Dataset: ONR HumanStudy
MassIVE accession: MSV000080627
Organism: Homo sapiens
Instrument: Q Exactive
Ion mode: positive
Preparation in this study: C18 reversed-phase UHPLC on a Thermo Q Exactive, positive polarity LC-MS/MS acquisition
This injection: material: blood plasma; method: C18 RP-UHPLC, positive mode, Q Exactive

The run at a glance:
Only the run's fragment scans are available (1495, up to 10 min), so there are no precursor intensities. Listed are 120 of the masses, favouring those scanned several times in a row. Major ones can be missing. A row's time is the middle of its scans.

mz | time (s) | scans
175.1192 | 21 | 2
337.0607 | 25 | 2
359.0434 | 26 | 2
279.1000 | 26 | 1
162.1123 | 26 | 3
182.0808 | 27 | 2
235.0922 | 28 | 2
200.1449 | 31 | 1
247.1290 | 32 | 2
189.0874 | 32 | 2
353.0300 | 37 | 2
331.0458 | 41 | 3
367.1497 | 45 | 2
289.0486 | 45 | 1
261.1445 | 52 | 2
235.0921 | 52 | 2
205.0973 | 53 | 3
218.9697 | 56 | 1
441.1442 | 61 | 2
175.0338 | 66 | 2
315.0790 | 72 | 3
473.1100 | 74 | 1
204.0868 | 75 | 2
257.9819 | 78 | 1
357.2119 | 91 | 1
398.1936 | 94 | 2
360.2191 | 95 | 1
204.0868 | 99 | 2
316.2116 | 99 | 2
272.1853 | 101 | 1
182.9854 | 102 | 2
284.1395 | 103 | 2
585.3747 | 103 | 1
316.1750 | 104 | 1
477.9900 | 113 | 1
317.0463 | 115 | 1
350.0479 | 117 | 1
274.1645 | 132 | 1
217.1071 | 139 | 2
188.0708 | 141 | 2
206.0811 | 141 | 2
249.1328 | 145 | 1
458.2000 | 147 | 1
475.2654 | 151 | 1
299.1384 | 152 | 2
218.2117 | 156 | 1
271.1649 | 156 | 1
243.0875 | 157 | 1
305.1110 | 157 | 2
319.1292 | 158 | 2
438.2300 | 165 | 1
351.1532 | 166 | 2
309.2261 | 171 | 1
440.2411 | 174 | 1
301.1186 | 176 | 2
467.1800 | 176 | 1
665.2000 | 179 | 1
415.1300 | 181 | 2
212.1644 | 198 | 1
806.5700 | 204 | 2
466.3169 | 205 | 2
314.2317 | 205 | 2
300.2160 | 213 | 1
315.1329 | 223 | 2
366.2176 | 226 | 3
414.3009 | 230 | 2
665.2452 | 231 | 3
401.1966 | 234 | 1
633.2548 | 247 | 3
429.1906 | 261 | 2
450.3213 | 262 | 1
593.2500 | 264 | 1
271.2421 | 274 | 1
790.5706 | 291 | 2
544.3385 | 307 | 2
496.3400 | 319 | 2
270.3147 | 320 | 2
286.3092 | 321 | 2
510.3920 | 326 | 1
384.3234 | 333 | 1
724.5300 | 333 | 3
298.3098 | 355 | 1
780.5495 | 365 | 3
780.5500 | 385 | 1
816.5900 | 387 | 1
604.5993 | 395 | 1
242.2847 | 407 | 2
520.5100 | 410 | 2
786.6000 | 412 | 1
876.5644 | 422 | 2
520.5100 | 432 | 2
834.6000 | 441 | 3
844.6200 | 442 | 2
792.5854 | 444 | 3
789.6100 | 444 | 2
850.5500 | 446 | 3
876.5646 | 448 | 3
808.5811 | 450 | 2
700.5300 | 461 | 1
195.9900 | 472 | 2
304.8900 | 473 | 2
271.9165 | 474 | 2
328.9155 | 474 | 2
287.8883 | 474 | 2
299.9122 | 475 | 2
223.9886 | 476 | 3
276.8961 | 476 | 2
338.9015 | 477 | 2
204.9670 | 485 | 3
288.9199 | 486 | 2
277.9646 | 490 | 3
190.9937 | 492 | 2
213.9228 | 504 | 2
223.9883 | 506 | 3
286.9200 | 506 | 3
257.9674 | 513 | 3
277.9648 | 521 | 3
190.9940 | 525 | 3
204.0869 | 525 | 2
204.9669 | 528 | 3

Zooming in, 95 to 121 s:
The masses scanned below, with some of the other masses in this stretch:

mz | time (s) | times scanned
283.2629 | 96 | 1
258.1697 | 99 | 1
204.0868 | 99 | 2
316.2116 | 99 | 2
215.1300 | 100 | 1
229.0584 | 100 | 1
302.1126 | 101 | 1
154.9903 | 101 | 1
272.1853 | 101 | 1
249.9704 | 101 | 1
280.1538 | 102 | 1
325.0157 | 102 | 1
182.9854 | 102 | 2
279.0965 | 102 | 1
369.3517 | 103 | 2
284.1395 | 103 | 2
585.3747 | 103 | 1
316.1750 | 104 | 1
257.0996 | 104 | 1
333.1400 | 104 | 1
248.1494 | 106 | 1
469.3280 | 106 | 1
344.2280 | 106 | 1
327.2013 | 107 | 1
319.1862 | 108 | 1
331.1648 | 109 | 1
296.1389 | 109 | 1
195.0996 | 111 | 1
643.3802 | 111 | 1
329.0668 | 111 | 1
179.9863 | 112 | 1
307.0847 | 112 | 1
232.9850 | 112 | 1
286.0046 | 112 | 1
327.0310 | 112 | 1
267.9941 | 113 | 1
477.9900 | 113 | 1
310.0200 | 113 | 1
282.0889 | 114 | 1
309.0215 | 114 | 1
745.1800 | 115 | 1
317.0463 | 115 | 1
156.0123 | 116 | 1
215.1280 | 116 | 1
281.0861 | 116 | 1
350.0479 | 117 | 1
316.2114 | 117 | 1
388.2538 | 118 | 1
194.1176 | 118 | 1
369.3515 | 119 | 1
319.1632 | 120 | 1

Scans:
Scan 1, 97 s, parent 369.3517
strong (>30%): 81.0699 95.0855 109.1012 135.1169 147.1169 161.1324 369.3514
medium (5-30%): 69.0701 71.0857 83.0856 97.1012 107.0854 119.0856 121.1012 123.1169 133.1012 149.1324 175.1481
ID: Assigned ions: 161.1324 C12H17+, 147.1169 C11H15+, 109.1012 C8H13+. Composition C27H45+; not identified further. (p = 1.00) Class: Steroids and steroid derivatives.

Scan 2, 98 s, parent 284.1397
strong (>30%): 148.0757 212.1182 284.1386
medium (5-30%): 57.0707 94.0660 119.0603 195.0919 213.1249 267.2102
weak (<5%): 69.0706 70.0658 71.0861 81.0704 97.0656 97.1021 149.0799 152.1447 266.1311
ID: Ion C16H18N3O2+, likely [M+H]+ of C16H17N3O2; structure open. A better scan would help confirm this. (p = 0.70)

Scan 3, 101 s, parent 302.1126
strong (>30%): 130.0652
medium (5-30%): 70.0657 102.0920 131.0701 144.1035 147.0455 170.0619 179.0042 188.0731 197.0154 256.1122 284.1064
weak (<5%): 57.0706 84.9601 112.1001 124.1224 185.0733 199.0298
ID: By mass alone: 130.0652 C9H8N+, 102.0920 C5H12NO+, 70.0657 C4H8N+. Commonly read as 130.0652 (indole methylene), though other structures fit. Ranked ion formulas (unconfirmed): C15H16N3O4+ 0.11.

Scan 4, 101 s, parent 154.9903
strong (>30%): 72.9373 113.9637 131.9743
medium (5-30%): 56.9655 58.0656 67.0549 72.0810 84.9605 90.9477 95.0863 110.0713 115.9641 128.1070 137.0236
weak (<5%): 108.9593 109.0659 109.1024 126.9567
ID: Likely inorganic or metal-containing ion. (p = 0.80)

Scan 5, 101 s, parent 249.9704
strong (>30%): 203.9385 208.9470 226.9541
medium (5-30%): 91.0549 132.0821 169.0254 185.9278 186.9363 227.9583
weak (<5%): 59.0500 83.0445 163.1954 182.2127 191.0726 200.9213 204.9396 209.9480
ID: Likely inorganic or metal-containing ion. (p = 0.80)

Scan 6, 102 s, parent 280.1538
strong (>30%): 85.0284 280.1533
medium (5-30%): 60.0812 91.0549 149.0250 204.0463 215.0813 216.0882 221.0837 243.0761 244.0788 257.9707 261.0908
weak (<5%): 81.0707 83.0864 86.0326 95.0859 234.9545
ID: Peaks explained: 91.0549 C7H7+, 85.0284 C4H5O2+, 60.0812 C3H10N+. Composition C15H22NO4+; not identified further. (p = 0.98)

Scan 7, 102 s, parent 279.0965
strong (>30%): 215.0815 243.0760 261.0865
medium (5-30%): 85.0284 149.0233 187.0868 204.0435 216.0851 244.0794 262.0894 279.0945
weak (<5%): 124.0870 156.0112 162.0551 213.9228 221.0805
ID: Losses from the precursor: H2O to 261.0865, 2 H2O to 243.0760, CH2O2 + H2O to 215.0815. Ranked ion formulas (unconfirmed): C13H15N2O5+ 0.64. Top candidate: [M+H]+ of C13H14N2O5. Under C13H15N2O5+: assigned ions: 243.0760 C13H11N2O3+, 215.0815 C12H11N2O2+.

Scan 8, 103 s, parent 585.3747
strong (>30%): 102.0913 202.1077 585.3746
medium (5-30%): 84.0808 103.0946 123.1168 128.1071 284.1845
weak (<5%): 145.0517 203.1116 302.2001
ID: Assigned product ions: 284.1845 C15H26NO4+, 202.1077 C9H16NO4+, 128.1071 C7H14NO+, 123.1168 C9H15+, 102.0913 C5H12NO+, 84.0808 C5H10N+. Ion formula probably C30H53N2O9+. (p = 0.69).
Candidates for C30H52N2O9 [M+H]+, with the chance of each: CC1(C)CC(OC(=O)CCC(=O)OC2CC(C)(C)N(CCOC(=O)CCC(=O)O)C(C)(C)C2)CC(C)(C)N1CCO (in silico) (10%); not listed (90%)

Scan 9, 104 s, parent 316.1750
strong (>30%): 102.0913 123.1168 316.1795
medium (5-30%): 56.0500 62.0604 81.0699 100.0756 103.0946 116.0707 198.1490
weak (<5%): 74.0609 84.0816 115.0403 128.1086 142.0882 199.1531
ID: Fragment formulas: 198.1490 C11H20NO2+, 123.1168 C9H15+, 102.0913 C5H12NO+. Ion C15H26NO6+, likely [M+H]+ of C15H25NO6; structure open. (p = 0.95).
Candidates for C15H25NO6 [M+H]+, with the chance of each: CC1(C)CC(OC(=O)CCC(=O)O)CC(C)(C)N1CC(=O)O (in silico) (17%); C=CC(=O)OCCOC(=O)OC1CC(C)(C)N(O)C(C)(C)C1 (5%); not listed (78%)

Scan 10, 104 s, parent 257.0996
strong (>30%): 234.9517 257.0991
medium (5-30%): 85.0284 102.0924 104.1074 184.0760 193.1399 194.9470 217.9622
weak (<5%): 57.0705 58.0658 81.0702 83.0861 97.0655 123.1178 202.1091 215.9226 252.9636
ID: Fragments: 85.0284 C4H5O2+, 57.0705 C4H9+. Ion formula probably C10H18NaO6+.

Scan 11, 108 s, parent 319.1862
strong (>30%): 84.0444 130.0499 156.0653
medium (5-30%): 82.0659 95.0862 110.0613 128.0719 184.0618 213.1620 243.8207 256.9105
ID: Fragments: 156.0653 C7H10NO3+, 130.0499 C5H8NO3+, 84.0444 C4H6NO+. Ion formula probably C14H27N2O6+. (p = 0.69)

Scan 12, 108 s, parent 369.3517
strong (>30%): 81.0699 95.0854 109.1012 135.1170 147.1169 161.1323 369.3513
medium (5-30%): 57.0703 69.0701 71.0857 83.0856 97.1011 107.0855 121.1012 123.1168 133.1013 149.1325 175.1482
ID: Assigned product ions: 161.1323 C12H17+, 147.1169 C11H15+, 109.1012 C8H13+, 95.0854 C7H11+. Composition C27H45+; not identified further. (p = 1.00) Class: Steroids and steroid derivatives.

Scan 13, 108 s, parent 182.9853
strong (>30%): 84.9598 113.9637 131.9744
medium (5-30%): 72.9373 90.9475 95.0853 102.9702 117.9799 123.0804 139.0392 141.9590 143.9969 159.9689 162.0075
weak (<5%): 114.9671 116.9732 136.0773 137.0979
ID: Likely inorganic or metal-containing ion. (p = 0.80)

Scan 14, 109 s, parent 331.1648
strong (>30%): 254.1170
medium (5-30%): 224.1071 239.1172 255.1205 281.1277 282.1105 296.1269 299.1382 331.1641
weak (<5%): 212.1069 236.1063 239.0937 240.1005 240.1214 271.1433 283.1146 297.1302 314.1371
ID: Losses from the precursor: CH4O to 299.1382, H2O + NH3 to 296.1269. Fragment formulas: 299.1382 C17H19N2O3+, 296.1269 C18H18NO3+, 281.1277 C17H17N2O2+, 254.1170 C16H16NO2+, 239.1172 C15H15N2O+, 224.1071 C15H14NO+. Ion C18H23N2O4+, likely [M+H]+ of C18H22N2O4; structure open. (p = 0.82)

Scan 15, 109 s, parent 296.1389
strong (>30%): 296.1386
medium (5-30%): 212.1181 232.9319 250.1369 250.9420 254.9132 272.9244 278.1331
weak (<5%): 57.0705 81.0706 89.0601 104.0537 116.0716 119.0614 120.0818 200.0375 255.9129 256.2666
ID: By mass alone: 89.0601 C4H9O2+, 81.0706 C6H9+, 57.0705 C4H9+. Commonly read as 89.0601 (polyethylene glycol unit), though other structures fit.

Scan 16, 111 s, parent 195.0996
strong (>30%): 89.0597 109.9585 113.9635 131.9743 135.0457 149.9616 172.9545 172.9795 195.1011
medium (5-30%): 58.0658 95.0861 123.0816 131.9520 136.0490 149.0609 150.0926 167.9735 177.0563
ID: By mass alone: 95.0861 C7H11+, 89.0597 C4H9O2+, 58.0658 C3H8N+. Commonly read as 89.0597 (polyethylene glycol unit), though other structures fit.

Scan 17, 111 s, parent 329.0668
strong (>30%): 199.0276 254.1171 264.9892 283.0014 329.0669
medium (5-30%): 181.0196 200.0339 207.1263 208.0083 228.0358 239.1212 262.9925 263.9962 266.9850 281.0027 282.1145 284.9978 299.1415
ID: Composition C13H14N4NaO3S+; not identified further. This ion alone may not settle the call.

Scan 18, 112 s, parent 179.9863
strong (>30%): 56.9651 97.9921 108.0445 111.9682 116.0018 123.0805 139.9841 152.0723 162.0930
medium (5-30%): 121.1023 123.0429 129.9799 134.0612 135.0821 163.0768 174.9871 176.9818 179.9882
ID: Unassigned.

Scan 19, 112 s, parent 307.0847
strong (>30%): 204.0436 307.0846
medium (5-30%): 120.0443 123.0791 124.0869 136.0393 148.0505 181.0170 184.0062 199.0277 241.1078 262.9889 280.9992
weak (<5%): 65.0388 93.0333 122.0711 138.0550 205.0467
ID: Fragment formulas: 204.0436 C6H10N3O3S+, 124.0869 C6H10N3+. [M+H]+ of C13H14N4O3S, probably Cc1cc(C)nc(NS(=O)(=O)c2ccc(NC=O)cc2)n1. (p = 0.72). Class: Benzene and substituted derivatives.
Candidates for C13H14N4O3S [M+H]+, with the chance of each: Cc1cc(C)nc(NS(=O)(=O)c2ccc(NC=O)cc2)n1 (72%); not listed (28%)

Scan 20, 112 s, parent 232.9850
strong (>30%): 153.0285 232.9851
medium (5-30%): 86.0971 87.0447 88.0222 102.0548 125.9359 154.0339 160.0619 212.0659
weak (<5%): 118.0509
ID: Losses from the precursor: SO3 to 153.0285.

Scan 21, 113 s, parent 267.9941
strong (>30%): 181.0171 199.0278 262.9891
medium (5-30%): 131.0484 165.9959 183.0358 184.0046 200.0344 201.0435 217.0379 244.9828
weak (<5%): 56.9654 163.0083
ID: Likely metal adduct ion. (p = 0.72)

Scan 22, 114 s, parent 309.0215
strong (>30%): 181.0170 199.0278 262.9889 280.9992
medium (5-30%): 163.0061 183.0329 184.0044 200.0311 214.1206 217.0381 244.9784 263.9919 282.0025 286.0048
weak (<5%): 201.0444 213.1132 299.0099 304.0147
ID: Reads as calcium adduct ion (CaC11H13N2O4S+). (p = 0.67)

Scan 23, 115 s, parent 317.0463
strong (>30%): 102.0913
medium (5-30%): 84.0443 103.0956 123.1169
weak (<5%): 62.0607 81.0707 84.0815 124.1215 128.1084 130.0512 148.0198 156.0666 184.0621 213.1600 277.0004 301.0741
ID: By mass alone: 84.0443 C4H6NO+. Commonly read as 84.0443 (glutamate or glutamine fragment), though other structures fit.

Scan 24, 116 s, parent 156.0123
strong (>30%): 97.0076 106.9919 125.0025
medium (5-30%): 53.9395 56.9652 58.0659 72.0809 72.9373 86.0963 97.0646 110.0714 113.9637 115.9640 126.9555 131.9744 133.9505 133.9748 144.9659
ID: Ion formula probably C6H6NO2S+. A better scan would help confirm this. Much of the strong signal is not assigned to this ion.

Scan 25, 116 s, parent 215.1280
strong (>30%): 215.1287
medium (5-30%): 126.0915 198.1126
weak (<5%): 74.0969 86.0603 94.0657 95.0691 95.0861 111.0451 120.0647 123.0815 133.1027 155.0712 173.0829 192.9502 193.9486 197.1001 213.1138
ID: Ion formula probably C11H19O4+. This spectrum alone may not be enough to confirm it.

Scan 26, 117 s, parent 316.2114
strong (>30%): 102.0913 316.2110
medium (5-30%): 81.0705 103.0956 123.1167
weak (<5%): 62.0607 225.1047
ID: Fragment formulas: 123.1167 C9H15+, 102.0913 C5H12NO+, 81.0705 C6H9+. Ion C16H30NO5+, likely [M+H]+ of C16H29NO5; structure open. (p = 0.90). Class: Fatty Acyls.
Candidates for C16H29NO5 [M+H]+, with the chance of each: COC(=O)CCC(=O)OCCN1C(C)(C)CC(O)CC1(C)C (11%); CC1(C)CC(OC(=O)CCCC(=O)O)CC(C)(C)N1CCO (in silico) (3%); COC(=O)CCC(=O)OC1CC(C)(C)N(CCO)C(C)(C)C1 (in silico) (3%); not listed (83%)

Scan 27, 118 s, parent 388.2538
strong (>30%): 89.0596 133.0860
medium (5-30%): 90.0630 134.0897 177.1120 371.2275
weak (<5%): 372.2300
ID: Losses from the precursor: NH3 to 371.2275. Fragment formulas: 133.0860 C6H13O3+, 89.0596 C4H9O2+. [M+NH4]+ of C16H34O9, probably Octaethylene glycol, OCCOCCOCCOCCOCCOCCOCCOCCO. (p = 0.90). Class: Organooxygen compounds.
Candidates for C16H34O9 [M+NH4]+, with the chance of each: Octaethylene glycol, OCCOCCOCCOCCOCCOCCOCCOCCO (90%); not listed (10%)

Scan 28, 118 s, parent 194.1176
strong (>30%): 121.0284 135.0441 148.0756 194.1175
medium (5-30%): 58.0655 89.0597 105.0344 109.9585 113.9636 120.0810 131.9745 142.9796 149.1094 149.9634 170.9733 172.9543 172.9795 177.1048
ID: Losses from the precursor: C2H6O to 148.0756, C3H9N to 135.0441. Assigned ions: 148.0756 C9H10NO+, 135.0441 C8H7O2+, 121.0284 C7H5O2+, 120.0810 C8H10N+. Ion C11H16NO2+, likely [M+H]+ of C11H15NO2; structure open. (p = 0.79).
Candidates for C11H15NO2 [M+H]+, with the chance of each: Ethyl 2-(ethylamino)benzoate, CCNc1ccccc1C(=O)OCC (11%); 1,3-Benzodioxolylbutanamine, CCC(N)Cc1ccc2c(c1)OCO2 (4%); not listed (85%)

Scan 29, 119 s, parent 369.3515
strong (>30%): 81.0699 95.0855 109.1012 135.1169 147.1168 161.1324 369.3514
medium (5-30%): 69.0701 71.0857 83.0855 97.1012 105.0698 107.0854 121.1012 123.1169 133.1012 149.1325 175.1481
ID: Assigned ions: 161.1324 C12H17+, 147.1168 C11H15+, 135.1169 C10H15+, 109.1012 C8H13+, 95.0855 C7H11+, 81.0699 C6H9+. Composition C27H45+; not identified further. (p = 1.00) Class: Steroids and steroid derivatives.

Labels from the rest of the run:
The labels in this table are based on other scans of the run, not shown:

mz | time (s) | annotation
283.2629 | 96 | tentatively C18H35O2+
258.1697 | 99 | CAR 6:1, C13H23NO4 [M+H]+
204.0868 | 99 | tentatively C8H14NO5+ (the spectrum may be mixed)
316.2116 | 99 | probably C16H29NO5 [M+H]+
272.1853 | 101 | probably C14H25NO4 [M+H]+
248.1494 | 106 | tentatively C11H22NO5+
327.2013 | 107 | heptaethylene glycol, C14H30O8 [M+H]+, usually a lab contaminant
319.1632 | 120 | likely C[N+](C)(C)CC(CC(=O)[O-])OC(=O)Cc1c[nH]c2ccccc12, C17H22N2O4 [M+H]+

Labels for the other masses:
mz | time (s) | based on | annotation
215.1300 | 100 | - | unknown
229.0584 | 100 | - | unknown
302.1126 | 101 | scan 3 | unknown
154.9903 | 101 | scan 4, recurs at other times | probably an inorganic or metal-containing ion (perhaps background, or a peak's tail)
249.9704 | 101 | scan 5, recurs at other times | probably an inorganic or metal-containing ion (perhaps background, or a peak's tail)
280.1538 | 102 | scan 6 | C15H22NO4+
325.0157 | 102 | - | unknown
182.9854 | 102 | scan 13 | probably an inorganic or metal-containing ion
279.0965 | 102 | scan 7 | unknown
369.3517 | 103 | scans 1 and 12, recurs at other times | C27H45+ (perhaps background, or a peak's tail)
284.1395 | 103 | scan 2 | probably C16H17N3O2 [M+H]+
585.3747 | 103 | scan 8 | tentatively C30H53N2O9+
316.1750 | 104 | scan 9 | probably C15H25NO6 [M+H]+
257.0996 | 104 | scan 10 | tentatively C10H18NaO6+
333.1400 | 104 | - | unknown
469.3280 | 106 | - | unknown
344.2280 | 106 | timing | probably [M+NH4]+ of the molecule that gives 327.2013 (heptaethylene glycol), usually a lab contaminant
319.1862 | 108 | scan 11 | tentatively C14H27N2O6+
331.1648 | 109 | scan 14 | probably C18H22N2O4 [M+H]+
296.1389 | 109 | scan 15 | unknown
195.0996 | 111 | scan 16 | unknown
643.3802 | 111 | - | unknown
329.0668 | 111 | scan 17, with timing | probably [M+Na]+ of the molecule that gives 307.0847 (likely Cc1cc(C)nc(NS(=O)(=O)c2ccc(NC=O)cc2)n1)
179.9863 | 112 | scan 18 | unknown
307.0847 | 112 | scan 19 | likely Cc1cc(C)nc(NS(=O)(=O)c2ccc(NC=O)cc2)n1, C13H14N4O3S [M+H]+
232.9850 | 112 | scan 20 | unknown
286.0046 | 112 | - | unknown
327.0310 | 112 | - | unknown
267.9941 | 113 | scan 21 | probably a metal adduct ion
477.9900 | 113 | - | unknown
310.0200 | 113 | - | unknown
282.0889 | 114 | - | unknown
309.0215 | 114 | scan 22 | probably a calcium adduct ion
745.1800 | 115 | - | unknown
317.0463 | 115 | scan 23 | unknown
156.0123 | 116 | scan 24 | tentatively C6H6NO2S+ (the spectrum may be mixed)
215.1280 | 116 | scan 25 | tentatively C11H19O4+
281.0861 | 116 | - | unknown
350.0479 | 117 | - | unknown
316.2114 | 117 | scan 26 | probably C16H29NO5 [M+H]+
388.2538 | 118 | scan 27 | likely Octaethylene glycol, C16H34O9 [M+NH4]+, usually a lab contaminant
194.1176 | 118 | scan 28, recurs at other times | probably C11H15NO2 [M+H]+ (perhaps background, or a peak's tail)
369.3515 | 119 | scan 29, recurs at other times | C27H45+ (perhaps background, or a peak's tail)

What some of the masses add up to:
- At 107 s, 2 masses probably come from one molecule, heptaethylene glycol (C14H30O8), usually a lab contaminant: 327.2013 [M+H]+ and 344.2280 [M+NH4]+.
- At 112 s, 2 masses probably come from one molecule, likely Cc1cc(C)nc(NS(=O)(=O)c2ccc(NC=O)cc2)n1 (C13H14N4O3S): 307.0847 [M+H]+ and 329.0668 [M+Na]+.